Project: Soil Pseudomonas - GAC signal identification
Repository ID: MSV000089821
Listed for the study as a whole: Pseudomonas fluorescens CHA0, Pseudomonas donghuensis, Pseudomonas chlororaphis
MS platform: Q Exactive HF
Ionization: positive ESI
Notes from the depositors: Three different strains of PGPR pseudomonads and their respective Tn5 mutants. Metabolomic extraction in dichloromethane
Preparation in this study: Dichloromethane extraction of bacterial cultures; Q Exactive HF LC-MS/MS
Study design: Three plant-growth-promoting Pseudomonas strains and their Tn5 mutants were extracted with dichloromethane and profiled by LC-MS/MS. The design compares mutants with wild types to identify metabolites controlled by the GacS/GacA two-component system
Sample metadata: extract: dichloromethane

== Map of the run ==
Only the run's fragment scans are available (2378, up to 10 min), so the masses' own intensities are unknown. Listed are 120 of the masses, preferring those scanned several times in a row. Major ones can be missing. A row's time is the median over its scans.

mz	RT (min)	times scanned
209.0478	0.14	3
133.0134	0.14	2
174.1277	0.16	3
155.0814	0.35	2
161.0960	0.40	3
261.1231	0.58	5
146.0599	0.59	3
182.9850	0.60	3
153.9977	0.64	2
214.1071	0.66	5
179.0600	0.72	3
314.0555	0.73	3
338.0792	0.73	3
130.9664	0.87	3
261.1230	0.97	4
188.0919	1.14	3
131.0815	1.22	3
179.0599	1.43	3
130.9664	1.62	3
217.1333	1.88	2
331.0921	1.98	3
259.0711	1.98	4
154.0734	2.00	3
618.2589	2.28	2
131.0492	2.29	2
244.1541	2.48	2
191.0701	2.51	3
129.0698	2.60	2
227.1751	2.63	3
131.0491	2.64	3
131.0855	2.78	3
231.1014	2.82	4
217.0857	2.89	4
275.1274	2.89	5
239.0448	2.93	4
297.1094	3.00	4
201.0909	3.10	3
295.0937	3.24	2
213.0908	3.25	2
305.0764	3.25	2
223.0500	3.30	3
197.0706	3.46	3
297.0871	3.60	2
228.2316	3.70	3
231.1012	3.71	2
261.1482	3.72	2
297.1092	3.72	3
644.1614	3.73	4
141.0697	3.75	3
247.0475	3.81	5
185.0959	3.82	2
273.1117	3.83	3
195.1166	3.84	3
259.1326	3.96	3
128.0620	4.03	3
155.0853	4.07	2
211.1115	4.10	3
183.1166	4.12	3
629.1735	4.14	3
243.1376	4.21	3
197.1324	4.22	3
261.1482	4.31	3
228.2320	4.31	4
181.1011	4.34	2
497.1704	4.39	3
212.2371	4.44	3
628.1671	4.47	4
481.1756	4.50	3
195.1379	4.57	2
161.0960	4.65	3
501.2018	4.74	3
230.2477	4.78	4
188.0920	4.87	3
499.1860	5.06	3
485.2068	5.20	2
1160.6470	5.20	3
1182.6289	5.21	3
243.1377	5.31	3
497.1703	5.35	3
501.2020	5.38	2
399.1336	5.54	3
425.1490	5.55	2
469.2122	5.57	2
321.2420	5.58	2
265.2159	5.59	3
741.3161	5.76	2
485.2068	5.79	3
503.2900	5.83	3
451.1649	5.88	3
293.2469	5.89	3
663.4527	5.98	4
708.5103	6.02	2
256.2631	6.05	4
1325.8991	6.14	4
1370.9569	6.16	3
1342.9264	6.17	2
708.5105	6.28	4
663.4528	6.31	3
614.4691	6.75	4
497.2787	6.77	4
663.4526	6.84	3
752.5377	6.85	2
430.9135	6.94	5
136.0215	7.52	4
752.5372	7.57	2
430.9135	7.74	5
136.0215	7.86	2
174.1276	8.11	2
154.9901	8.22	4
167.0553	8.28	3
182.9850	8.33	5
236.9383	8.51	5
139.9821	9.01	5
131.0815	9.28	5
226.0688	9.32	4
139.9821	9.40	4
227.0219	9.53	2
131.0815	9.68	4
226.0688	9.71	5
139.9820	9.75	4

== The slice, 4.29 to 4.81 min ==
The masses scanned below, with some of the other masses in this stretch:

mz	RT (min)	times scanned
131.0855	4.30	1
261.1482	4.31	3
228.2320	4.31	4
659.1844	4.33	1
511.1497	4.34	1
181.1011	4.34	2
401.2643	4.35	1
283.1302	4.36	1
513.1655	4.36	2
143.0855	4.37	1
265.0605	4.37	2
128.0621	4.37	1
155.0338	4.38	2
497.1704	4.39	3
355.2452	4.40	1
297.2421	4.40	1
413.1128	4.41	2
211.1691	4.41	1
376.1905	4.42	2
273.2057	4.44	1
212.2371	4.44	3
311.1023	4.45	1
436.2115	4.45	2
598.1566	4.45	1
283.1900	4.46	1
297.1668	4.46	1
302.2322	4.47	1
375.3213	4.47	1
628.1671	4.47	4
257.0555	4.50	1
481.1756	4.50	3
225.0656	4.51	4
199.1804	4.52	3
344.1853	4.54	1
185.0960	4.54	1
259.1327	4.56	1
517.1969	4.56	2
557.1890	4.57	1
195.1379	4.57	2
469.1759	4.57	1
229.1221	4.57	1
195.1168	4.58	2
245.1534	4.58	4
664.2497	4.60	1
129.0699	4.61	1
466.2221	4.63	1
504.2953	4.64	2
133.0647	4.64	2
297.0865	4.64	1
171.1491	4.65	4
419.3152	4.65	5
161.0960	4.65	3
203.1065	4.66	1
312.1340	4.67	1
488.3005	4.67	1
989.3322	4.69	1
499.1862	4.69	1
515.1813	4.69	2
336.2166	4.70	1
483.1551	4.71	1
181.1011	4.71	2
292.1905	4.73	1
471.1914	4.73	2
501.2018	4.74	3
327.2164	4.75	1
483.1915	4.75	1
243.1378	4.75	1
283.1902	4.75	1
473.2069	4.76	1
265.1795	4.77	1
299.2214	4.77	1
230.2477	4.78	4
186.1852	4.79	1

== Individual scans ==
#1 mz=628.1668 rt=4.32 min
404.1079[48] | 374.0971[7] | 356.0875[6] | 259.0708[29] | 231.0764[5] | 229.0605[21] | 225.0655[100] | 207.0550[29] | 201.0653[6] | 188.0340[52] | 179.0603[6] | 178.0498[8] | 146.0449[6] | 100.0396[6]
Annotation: Tentative composition C31H26N5O10+.
Peaks:
  100.0396 C4H6NO2+
  146.0449 C5H8NO4+
  178.0498 C9H8NO3+
  179.0603 C12H7N2+
  188.0340 C10H6NO3+
  201.0653 C11H9N2O2+
  207.0550 C13H7N2O+
  225.0655 C13H9N2O2+
  229.0605 C12H9N2O3+
  231.0764 C12H11N2O3+
  259.0708 C13H11N2O4+
  356.0875 C17H14N3O6+

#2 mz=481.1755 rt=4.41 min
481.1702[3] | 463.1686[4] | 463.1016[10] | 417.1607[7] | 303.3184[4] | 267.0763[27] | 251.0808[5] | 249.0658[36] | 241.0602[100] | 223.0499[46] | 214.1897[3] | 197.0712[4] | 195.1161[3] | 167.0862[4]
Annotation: Tentative composition C29H25N2O5+.
Peaks:
  167.0862 C13H11+
  197.0712 C12H9N2O+
  223.0499 C13H7N2O2+
  241.0602 C13H9N2O3+
  249.0658 C15H9N2O2+
  267.0763 C15H11N2O3+
  417.1607 C28H21N2O2+ (CH2O2 + H2O lost)

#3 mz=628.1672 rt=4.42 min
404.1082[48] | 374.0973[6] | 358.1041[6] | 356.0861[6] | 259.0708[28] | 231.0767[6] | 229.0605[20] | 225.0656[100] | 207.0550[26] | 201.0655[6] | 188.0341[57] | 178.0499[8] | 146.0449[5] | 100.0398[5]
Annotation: Tentative composition C31H26N5O10+.
Peaks:
  100.0398 C4H6NO2+
  146.0449 C5H8NO4+
  178.0499 C9H8NO3+
  188.0341 C10H6NO3+
  201.0655 C11H9N2O2+
  207.0550 C13H7N2O+
  225.0656 C13H9N2O2+
  229.0605 C12H9N2O3+
  231.0767 C12H11N2O3+
  259.0708 C13H11N2O4+
  358.1041 C17H16N3O6+

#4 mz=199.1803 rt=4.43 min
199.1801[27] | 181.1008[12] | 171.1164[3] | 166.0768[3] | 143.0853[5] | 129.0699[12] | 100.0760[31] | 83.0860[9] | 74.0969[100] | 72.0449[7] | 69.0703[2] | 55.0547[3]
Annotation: [M+H]+ of C11H22N2O; a weak lead is 3-cyclohexyl-1,1-diethylurea, CCN(CC)C(=O)NC1CCCCC1 or something close to it.
Peaks:
  72.0449 C3H6NO+ (C8H17N lost)
  74.0969 C4H12N+ (C7H11NO lost)
  83.0860 C6H11+ (C5H12N2O lost)
  100.0760 C5H10NO+ (C6H13N lost)
  199.1801 C11H23N2O+ (precursor)
Candidates for C11H22N2O [M+H]+, with the chance of each:
  0.36 3-cyclohexyl-1,1-diethylurea, CCN(CC)C(=O)NC1CCCCC1
  0.64 not listed

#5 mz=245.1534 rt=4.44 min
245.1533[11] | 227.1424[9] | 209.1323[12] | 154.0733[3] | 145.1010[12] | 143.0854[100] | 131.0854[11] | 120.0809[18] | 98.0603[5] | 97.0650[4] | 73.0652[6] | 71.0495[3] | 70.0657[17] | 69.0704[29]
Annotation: Losses from the precursor: 2 H2O to 209.1323. Low-mass fragments fit 145.1010 C11H13+, 143.0854 C11H11+, 131.0854 C10H11+, 73.0652 C4H9O+. No confident formula. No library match.

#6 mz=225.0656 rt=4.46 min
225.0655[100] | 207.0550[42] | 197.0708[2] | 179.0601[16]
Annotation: Likely phenazine-1-carboxylic acid, O=C(O)c1cccc2nc3ccccc3nc12 (C13H8N2O2, [M+H]+). Likely class: Diazanaphthalenes.
Peaks:
  179.0601 C12H7N2+ (CH2O2 lost)
  197.0708 C12H9N2O+ (CO lost)
  207.0550 C13H7N2O+ (H2O lost)
  225.0655 C13H9N2O2+ (precursor)
Candidates for C13H8N2O2 [M+H]+, with the chance of each:
  0.90 phenazine-1-carboxylic acid, O=C(O)c1cccc2nc3ccccc3nc12
  0.10 not listed

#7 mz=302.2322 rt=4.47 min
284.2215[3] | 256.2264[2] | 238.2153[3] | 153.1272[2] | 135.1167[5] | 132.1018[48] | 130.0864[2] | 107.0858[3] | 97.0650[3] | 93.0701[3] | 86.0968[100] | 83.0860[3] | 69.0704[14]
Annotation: C16H32NO4+; most likely C16H31NO4 as [M+H]+. No structure assigned.
Peaks:
  69.0704 C5H9+
  86.0968 C5H12N+
  132.1018 C6H14NO2+ (C10H18O2 lost)
  135.1167 C10H15+

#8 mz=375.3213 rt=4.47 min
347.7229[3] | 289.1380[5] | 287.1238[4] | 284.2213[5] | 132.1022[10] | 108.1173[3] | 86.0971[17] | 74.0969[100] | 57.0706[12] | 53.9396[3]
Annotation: Tentative composition C20H43N2O4+.
Peaks:
  57.0706 C4H9+
  74.0969 C4H12N+
  86.0971 C5H12N+
  132.1022 C6H14NO2+

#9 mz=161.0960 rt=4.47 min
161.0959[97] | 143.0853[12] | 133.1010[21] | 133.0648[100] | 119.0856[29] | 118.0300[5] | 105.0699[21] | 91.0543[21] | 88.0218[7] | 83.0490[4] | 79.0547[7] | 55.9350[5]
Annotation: The ion is C11H13O+.
Peaks:
  79.0547 C6H7+ (C5H6O lost)
  83.0490 C5H7O+ (C6H6 lost)
  91.0543 C7H7+ (C4H6O lost)
  105.0699 C8H9+ (C3H4O lost)
  119.0856 C9H11+ (C2H2O lost)
  133.0648 C9H9O+ (C2H4 lost)
  133.1010 C10H13+ (CO lost)
  143.0853 C11H11+ (H2O lost)
  161.0959 C11H13O+ (precursor)

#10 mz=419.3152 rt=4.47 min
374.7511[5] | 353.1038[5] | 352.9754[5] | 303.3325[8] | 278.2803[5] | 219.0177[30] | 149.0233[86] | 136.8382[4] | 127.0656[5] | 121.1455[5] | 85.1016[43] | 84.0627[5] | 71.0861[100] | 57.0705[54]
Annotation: C26H43O4+; most likely C26H42O4 as [M+H]+. No structure assigned. Likely class: Benzene and substituted derivatives.
Peaks:
  57.0705 C4H9+
  71.0861 C5H11+
  85.1016 C6H13+
  149.0233 C8H5O3+

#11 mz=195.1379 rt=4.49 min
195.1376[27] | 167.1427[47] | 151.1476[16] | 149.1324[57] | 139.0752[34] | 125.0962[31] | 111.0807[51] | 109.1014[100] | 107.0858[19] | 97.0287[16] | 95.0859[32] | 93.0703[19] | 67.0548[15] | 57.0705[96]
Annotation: The ion is C12H19O2+.
Peaks:
  57.0705 C4H9+ (C8H10O2 lost)
  67.0548 C5H7+ (C7H12O2 lost)
  93.0703 C7H9+ (C5H10O2 lost)
  95.0859 C7H11+ (C5H8O2 lost)
  97.0287 C5H5O2+ (C7H14 lost)
  107.0858 C8H11+ (C4H8O2 lost)
  109.1014 C8H13+ (C4H6O2 lost)
  111.0807 C7H11O+ (C5H8O lost)
  125.0962 C8H13O+ (C4H6O lost)
  139.0752 C8H11O2+ (C4H8 lost)
  149.1324 C11H17+ (CH2O2 lost)
  151.1476 C11H19+ (CO2 lost)
  167.1427 C11H19O+ (CO lost)
  195.1376 C12H19O2+ (precursor)

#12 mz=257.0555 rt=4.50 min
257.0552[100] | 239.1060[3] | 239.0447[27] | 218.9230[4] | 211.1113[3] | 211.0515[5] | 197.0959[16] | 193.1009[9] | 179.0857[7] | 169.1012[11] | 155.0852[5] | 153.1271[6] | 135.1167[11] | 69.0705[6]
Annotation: Losses from the precursor: H2O to 239.0447, CH2O2 to 211.0515. No confident formula. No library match.

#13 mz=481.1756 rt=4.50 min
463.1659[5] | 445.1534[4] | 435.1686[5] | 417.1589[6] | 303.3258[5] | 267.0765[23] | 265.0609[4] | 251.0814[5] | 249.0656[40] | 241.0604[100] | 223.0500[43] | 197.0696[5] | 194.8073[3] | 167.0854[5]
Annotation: Tentative composition C29H25N2O5+.
Peaks:
  167.0854 C13H11+
  223.0500 C13H7N2O2+
  241.0604 C13H9N2O3+
  249.0656 C15H9N2O2+
  251.0814 C15H11N2O2+
  265.0609 C15H9N2O3+
  267.0765 C15H11N2O3+
  463.1659 C29H23N2O4+ (H2O lost)

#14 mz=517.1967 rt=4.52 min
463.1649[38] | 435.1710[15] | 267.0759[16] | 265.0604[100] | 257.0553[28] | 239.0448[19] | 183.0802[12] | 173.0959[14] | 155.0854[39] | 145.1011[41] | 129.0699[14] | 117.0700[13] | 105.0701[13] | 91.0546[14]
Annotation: Tentative composition C29H29N2O7+. This ion alone may not settle the call.
Peaks:
  91.0546 C7H7+
  105.0701 C8H9+
  117.0700 C9H9+
  129.0699 C10H9+
  145.1011 C11H13+
  155.0854 C12H11+
  173.0959 C12H13O+
  183.0802 C13H11O+
  239.0448 C13H7N2O3+
  257.0553 C13H9N2O4+
  265.0604 C15H9N2O3+
  267.0759 C15H11N2O3+
  435.1710 C28H23N2O3+
  463.1649 C29H23N2O4+ (3 H2O lost)

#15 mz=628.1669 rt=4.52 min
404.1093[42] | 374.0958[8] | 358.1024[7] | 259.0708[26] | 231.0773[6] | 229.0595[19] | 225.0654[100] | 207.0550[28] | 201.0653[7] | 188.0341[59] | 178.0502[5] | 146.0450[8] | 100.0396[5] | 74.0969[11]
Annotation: Tentative composition C31H26N5O10+.
Peaks:
  74.0969 C4H12N+
  100.0396 C4H6NO2+
  146.0450 C5H8NO4+
  178.0502 C9H8NO3+
  188.0341 C10H6NO3+
  201.0653 C11H9N2O2+
  207.0550 C13H7N2O+
  225.0654 C13H9N2O2+
  229.0595 C10H7N5O2+•
  231.0773 C12H11N2O3+
  259.0708 C13H11N2O4+
  404.1093 C18H18N3O8+

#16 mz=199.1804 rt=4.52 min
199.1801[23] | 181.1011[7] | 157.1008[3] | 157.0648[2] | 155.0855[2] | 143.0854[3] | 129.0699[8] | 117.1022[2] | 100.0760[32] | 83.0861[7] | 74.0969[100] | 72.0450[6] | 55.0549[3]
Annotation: C11H23N2O+; most likely C11H22N2O as [M+H]+. No structure assigned. Likely class: Organic carbonic acids and derivatives.
Peaks:
  72.0450 C3H6NO+ (C8H17N lost)
  74.0969 C4H12N+ (C7H11NO lost)
  83.0861 C6H11+ (C5H12N2O lost)
  100.0760 C5H10NO+ (C6H13N lost)
  199.1801 C11H23N2O+ (precursor)
Candidates for C11H22N2O [M+H]+, with the chance of each:
  0.20 3-cyclohexyl-1,1-diethylurea, CCN(CC)C(=O)NC1CCCCC1
  0.80 not listed

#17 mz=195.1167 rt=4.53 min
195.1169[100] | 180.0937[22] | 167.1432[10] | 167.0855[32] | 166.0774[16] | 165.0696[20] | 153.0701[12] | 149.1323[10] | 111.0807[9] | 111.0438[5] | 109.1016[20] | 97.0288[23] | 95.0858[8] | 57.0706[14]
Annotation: Tentative composition C15H15+.
Peaks:
  57.0706 C4H9+ (C11H6 lost)
  95.0858 C7H11+ (C8H4 lost)
  153.0701 C12H9+ (C3H6 lost)
  165.0696 C13H9+ (C2H6 lost)
  166.0774 C13H10+•
  167.0855 C13H11+ (C2H4 lost)
  180.0937 C14H12+•
  195.1169 C15H15+ (precursor)

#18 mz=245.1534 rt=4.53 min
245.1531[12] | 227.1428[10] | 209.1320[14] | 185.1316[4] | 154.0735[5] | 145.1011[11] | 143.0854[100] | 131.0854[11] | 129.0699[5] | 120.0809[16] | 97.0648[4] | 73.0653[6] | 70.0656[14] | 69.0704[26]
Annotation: Losses from the precursor: 2 H2O to 209.1320. Low-mass fragments fit 145.1011 C11H13+, 143.0854 C11H11+, 131.0854 C10H11+, 73.0653 C4H9O+, 70.0656 C4H8N+. No confident formula. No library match.

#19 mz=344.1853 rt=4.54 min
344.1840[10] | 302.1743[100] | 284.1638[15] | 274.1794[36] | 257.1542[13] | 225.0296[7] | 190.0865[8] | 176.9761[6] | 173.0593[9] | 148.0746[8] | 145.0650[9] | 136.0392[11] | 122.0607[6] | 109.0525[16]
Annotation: The ion is C20H26NO4+.

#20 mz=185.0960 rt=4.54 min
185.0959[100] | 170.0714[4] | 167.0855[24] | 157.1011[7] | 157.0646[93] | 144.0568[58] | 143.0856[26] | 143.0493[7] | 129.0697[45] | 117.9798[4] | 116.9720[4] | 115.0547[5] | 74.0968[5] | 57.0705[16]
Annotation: The ion is C13H13O+. Likely class: Naphthalenes.
Peaks:
  115.0547 C9H7+ (C4H6O lost)
  129.0697 C10H9+ (C3H4O lost)
  143.0493 C10H7O+ (C3H6 lost)
  143.0856 C11H11+ (C2H2O lost)
  144.0568 C10H8O+•
  157.0646 C11H9O+ (C2H4 lost)
  157.1011 C12H13+ (CO lost)
  167.0855 C13H11+ (H2O lost)
  185.0959 C13H13O+ (precursor)

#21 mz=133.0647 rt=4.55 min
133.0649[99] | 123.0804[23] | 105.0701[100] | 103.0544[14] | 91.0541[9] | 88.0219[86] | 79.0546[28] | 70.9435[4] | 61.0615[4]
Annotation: The ion is C9H9O+.
Peaks:
  79.0546 C6H7+ (C3H2O lost)
  91.0541 C7H7+ (C2H2O lost)
  103.0544 C8H7+ (CH2O lost)
  105.0701 C8H9+ (CO lost)
  133.0649 C9H9O+ (precursor)

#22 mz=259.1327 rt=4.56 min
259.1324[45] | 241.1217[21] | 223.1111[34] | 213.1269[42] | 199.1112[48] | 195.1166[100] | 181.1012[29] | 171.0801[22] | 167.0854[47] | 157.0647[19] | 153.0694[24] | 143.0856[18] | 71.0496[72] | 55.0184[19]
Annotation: The ion is C16H19O3+.
Peaks:
  55.0184 C3H3O+
  71.0496 C4H7O+ (C12H12O2 lost)
  143.0856 C11H11+ (C5H8O3 lost)
  153.0694 C12H9+ (C4H10O3 lost)
  157.0647 C11H9O+ (C5H10O2 lost)
  167.0854 C13H11+ (C3H8O3 lost)
  171.0801 C12H11O+ (C4H8O2 lost)
  181.1012 C14H13+ (C2H6O3 lost)
  195.1166 C15H15+ (CH2O2 + H2O lost)
  199.1112 C14H15O+ (C2H4O2 lost)
  213.1269 C15H17O+ (CH2O2 lost)
  223.1111 C16H15O+ (2 H2O lost)
  241.1217 C16H17O2+ (H2O lost)
  259.1324 C16H19O3+ (precursor)

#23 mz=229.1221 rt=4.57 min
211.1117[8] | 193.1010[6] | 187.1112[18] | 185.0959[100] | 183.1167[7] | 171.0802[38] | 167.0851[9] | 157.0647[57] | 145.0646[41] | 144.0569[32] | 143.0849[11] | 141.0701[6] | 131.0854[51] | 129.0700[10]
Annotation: The ion is C15H17O2+.
Peaks:
  129.0700 C10H9+ (C5H8O2 lost)
  131.0854 C10H11+ (C5H6O2 lost)
  141.0701 C11H9+ (C4H8O2 lost)
  143.0849 C11H11+ (C4H6O2 lost)
  144.0569 C10H8O+•
  145.0646 C10H9O+ (C5H8O lost)
  157.0647 C11H9O+ (C4H8O lost)
  167.0851 C13H11+ (C2H6O2 lost)
  171.0802 C12H11O+ (C3H6O lost)
  183.1167 C14H15+ (CH2O2 lost)
  185.0959 C13H13O+ (C2H4O lost)
  187.1112 C13H15O+ (C2H2O lost)
  193.1010 C15H13+ (2 H2O lost)
  211.1117 C15H15O+ (H2O lost)

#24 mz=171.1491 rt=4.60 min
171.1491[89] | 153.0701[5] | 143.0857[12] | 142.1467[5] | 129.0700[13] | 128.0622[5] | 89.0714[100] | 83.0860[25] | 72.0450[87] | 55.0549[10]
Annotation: C9H19N2O+; most likely C9H18N2O as [M+H]+. No structure assigned.
Peaks:
  55.0549 C4H7+ (C5H12N2O lost)
  72.0450 C3H6NO+ (C6H13N lost)
  83.0860 C6H11+ (C3H8N2O lost)
  89.0714 C3H9N2O+ (C6H10 lost)
  171.1491 C9H19N2O+ (precursor)
Candidates for C9H18N2O [M+H]+, with the chance of each:
  0.49 3-Cyclohexyl-1,1-dimethylurea, CN(C)C(=O)NC1CCCCC1
  0.51 not listed

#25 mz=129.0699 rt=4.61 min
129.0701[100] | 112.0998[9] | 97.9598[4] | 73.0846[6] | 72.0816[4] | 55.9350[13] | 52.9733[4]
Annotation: Tentative composition C10H9+. Possibly formed in the source.

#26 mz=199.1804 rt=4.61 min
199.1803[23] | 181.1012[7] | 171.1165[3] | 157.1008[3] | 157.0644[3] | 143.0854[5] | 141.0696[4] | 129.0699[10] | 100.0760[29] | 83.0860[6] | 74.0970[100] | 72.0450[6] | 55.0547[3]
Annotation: [M+H]+ of C11H22N2O; a weak lead is 3-cyclohexyl-1,1-diethylurea, CCN(CC)C(=O)NC1CCCCC1 or something close to it.
Peaks:
  72.0450 C3H6NO+ (C8H17N lost)
  74.0970 C4H12N+ (C7H11NO lost)
  83.0860 C6H11+ (C5H12N2O lost)
  100.0760 C5H10NO+ (C6H13N lost)
  199.1803 C11H23N2O+ (precursor)
Candidates for C11H22N2O [M+H]+, with the chance of each:
  0.36 3-cyclohexyl-1,1-diethylurea, CCN(CC)C(=O)NC1CCCCC1
  0.64 not listed

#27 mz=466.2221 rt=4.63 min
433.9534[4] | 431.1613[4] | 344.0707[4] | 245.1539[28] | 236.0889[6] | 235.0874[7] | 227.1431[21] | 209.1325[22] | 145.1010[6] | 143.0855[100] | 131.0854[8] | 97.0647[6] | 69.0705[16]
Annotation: Formula candidates: C27H32NO6+, score 0.83. Top candidate: [M+H]+ of C27H31NO6. If C27H32NO6+: fragments: 245.1539 C16H21O2+, 227.1431 C16H19O+, 209.1325 C16H17+, 145.1010 C11H13+, 143.0855 C11H11+, 131.0854 C10H11+, 97.0647 C6H9O+, 69.0705 C5H9+. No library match.

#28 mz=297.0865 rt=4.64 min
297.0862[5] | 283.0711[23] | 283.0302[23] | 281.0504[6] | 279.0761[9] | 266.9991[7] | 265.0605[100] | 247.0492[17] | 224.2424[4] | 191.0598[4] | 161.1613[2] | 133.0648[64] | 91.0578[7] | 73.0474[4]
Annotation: Losses from the precursor: CH4O to 265.0605. Formula candidates: C16H13N2O4+, score 0.81; C13H17ClF3O2+, score 0.16. Top candidate: [M+H]+ of C16H12N2O4. If C16H13N2O4+: fragment formulas: 283.0711 C15H11N2O4+, 279.0761 C16H11N2O3+, 265.0605 C15H9N2O3+, 133.0648 C9H9O+. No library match.

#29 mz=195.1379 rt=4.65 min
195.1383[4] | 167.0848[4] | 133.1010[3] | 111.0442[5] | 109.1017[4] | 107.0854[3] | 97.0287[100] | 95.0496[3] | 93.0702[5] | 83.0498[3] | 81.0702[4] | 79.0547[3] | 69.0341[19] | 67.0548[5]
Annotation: The ion is C12H19O2+.
Peaks:
  67.0548 C5H7+ (C7H12O2 lost)
  69.0341 C4H5O+ (C8H14O lost)
  93.0702 C7H9+ (C5H10O2 lost)
  97.0287 C5H5O2+ (C7H14 lost)
  111.0442 C6H7O2+ (C6H12 lost)
  195.1383 C12H19O2+ (precursor)

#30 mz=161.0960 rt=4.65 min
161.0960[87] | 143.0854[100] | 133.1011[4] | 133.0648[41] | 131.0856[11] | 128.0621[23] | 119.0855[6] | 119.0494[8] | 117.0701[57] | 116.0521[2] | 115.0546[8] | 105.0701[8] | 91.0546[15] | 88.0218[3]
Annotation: The ion is C11H13O+.
Peaks:
  91.0546 C7H7+ (C4H6O lost)
  105.0701 C8H9+ (C3H4O lost)
  115.0546 C9H7+ (C2H6O lost)
  117.0701 C9H9+ (C2H4O lost)
  119.0494 C8H7O+ (C3H6 lost)
  119.0855 C9H11+ (C2H2O lost)
  128.0621 C10H8+•
  131.0856 C10H11+ (CH2O lost)
  133.0648 C9H9O+ (C2H4 lost)
  133.1011 C10H13+ (CO lost)
  143.0854 C11H11+ (H2O lost)
  161.0960 C11H13O+ (precursor)

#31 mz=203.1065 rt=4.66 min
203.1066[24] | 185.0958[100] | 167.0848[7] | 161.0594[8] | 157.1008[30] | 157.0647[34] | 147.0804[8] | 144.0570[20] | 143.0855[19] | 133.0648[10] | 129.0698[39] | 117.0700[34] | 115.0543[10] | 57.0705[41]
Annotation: The ion is C13H15O2+.
Peaks:
  57.0705 C4H9+ (C9H6O2 lost)
  115.0543 C9H7+ (C4H8O2 lost)
  117.0700 C9H9+ (C4H6O2 lost)
  129.0698 C10H9+ (C3H6O2 lost)
  133.0648 C9H9O+ (C4H6O lost)
  143.0855 C11H11+ (C2H4O2 lost)
  144.0570 C10H8O+•
  147.0804 C10H11O+ (C3H4O lost)
  157.0647 C11H9O+ (C2H6O lost)
  157.1008 C12H13+ (CH2O2 lost)
  161.0594 C10H9O2+ (C3H6 lost)
  167.0848 C13H11+ (2 H2O lost)
  185.0958 C13H13O+ (H2O lost)
  203.1066 C13H15O2+ (precursor)

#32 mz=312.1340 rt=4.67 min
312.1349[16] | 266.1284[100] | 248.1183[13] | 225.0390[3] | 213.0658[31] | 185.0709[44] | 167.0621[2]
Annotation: C17H18N3O3+; most likely C17H17N3O3 as [M+H]+. No structure assigned.
Peaks:
  185.0709 C11H9N2O+ (C6H9NO2 lost)
  213.0658 C12H9N2O2+ (C5H9NO lost)
  248.1183 C16H14N3+ (CH2O2 + H2O lost)
  266.1284 C16H16N3O+ (CH2O2 lost)
  312.1349 C17H18N3O3+ (precursor)
Candidates for C17H17N3O3 [M+H]+, with the chance of each:
  0.31 CC(C)C(NC(=O)c1cc2c(cn1)[nH]c1ccccc12)C(=O)O
  0.09 CC(C)C(NC(=O)c1nccc2c1[nH]c1ccccc12)C(=O)O (in silico)
  0.60 not listed

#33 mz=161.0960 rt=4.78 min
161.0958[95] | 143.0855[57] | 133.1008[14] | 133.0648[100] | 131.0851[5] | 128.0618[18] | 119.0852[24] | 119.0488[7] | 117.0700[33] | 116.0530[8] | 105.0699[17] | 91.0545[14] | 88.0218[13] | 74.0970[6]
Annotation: The ion is C11H13O+.
Peaks:
  91.0545 C7H7+ (C4H6O lost)
  105.0699 C8H9+ (C3H4O lost)
  117.0700 C9H9+ (C2H4O lost)
  119.0488 C8H7O+ (C3H6 lost)
  119.0852 C9H11+ (C2H2O lost)
  128.0618 C10H8+•
  131.0851 C10H11+ (CH2O lost)
  133.0648 C9H9O+ (C2H4 lost)
  133.1008 C10H13+ (CO lost)
  143.0855 C11H11+ (H2O lost)
  161.0958 C11H13O+ (precursor)

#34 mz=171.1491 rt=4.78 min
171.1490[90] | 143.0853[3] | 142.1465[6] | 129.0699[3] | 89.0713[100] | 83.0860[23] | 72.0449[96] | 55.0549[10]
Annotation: C9H19N2O+; most likely C9H18N2O as [M+H]+. No structure assigned.
Peaks:
  55.0549 C4H7+ (C5H12N2O lost)
  72.0449 C3H6NO+ (C6H13N lost)
  83.0860 C6H11+ (C3H8N2O lost)
  89.0713 C3H9N2O+ (C6H10 lost)
  171.1490 C9H19N2O+ (precursor)
Candidates for C9H18N2O [M+H]+, with the chance of each:
  0.28 3-Cyclohexyl-1,1-dimethylurea, CN(C)C(=O)NC1CCCCC1
  0.72 not listed

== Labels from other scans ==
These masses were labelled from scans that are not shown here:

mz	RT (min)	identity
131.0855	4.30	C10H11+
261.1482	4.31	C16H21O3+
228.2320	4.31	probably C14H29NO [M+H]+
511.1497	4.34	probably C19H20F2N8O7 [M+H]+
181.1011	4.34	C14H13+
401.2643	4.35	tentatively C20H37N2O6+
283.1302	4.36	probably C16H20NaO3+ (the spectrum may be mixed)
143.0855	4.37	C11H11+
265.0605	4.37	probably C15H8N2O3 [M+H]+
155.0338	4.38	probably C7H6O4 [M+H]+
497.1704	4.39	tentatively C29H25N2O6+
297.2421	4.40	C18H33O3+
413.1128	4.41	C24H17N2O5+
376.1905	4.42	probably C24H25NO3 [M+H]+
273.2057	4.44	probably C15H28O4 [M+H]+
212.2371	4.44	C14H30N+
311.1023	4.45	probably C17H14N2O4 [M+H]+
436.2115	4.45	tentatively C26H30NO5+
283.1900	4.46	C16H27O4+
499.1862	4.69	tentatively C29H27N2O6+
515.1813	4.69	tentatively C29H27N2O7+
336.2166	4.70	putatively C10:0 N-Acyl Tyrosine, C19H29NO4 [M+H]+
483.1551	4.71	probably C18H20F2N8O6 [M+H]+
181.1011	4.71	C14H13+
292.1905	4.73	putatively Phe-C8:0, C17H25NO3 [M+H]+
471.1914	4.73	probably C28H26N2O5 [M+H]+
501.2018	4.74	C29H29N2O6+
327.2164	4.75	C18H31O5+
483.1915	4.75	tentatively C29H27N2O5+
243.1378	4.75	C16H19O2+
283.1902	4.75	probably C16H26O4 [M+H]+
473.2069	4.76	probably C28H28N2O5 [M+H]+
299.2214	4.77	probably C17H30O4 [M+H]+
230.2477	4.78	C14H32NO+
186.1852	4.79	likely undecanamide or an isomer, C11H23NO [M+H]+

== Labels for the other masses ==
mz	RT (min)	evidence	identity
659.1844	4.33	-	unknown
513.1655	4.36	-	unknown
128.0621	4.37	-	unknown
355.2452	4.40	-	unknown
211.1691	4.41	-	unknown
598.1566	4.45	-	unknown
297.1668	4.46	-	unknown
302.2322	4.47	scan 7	probably C16H31NO4 [M+H]+
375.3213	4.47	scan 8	tentatively C20H43N2O4+
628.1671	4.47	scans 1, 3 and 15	tentatively C31H26N5O10+
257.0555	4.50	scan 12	unknown
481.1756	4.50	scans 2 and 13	tentatively C29H25N2O5+
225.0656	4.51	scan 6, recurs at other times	likely phenazine-1-carboxylic acid, C13H8N2O2 [M+H]+ (perhaps background, or a peak's tail)
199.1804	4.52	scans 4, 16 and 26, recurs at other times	tentatively 3-cyclohexyl-1,1-diethylurea or an isomer, C11H22N2O [M+H]+ (perhaps background, or a peak's tail)
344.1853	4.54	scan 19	probably C20H26NO4+
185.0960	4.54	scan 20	C13H13O+
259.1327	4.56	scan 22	C16H19O3+
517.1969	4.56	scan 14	tentatively C29H29N2O7+
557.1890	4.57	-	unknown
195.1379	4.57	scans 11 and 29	C12H19O2+
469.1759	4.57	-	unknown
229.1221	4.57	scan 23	C15H17O2+
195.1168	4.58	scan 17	tentatively C15H15+
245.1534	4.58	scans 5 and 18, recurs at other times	unknown (perhaps background, or a peak's tail)
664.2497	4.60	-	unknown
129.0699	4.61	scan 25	tentatively C10H9+
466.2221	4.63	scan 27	unknown
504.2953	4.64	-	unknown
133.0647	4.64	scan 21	C9H9O+
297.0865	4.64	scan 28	unknown
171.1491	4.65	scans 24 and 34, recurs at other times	probably C9H18N2O [M+H]+ (perhaps background, or a peak's tail)
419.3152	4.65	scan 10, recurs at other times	probably C26H42O4 [M+H]+ (perhaps background, or a peak's tail)
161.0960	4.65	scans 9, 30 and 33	C11H13O+
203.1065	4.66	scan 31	C13H15O2+
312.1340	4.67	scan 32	probably C17H17N3O3 [M+H]+
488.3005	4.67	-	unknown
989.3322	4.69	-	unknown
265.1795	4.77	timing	probably [M+H-H2O]+ of the molecule that gives 283.1902 (C16H26O4)

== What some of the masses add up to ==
- At 4.75 min, 2 masses probably come from one molecule, C16H26O4: 283.1902 [M+H]+ and 265.1795 [M+H-H2O]+.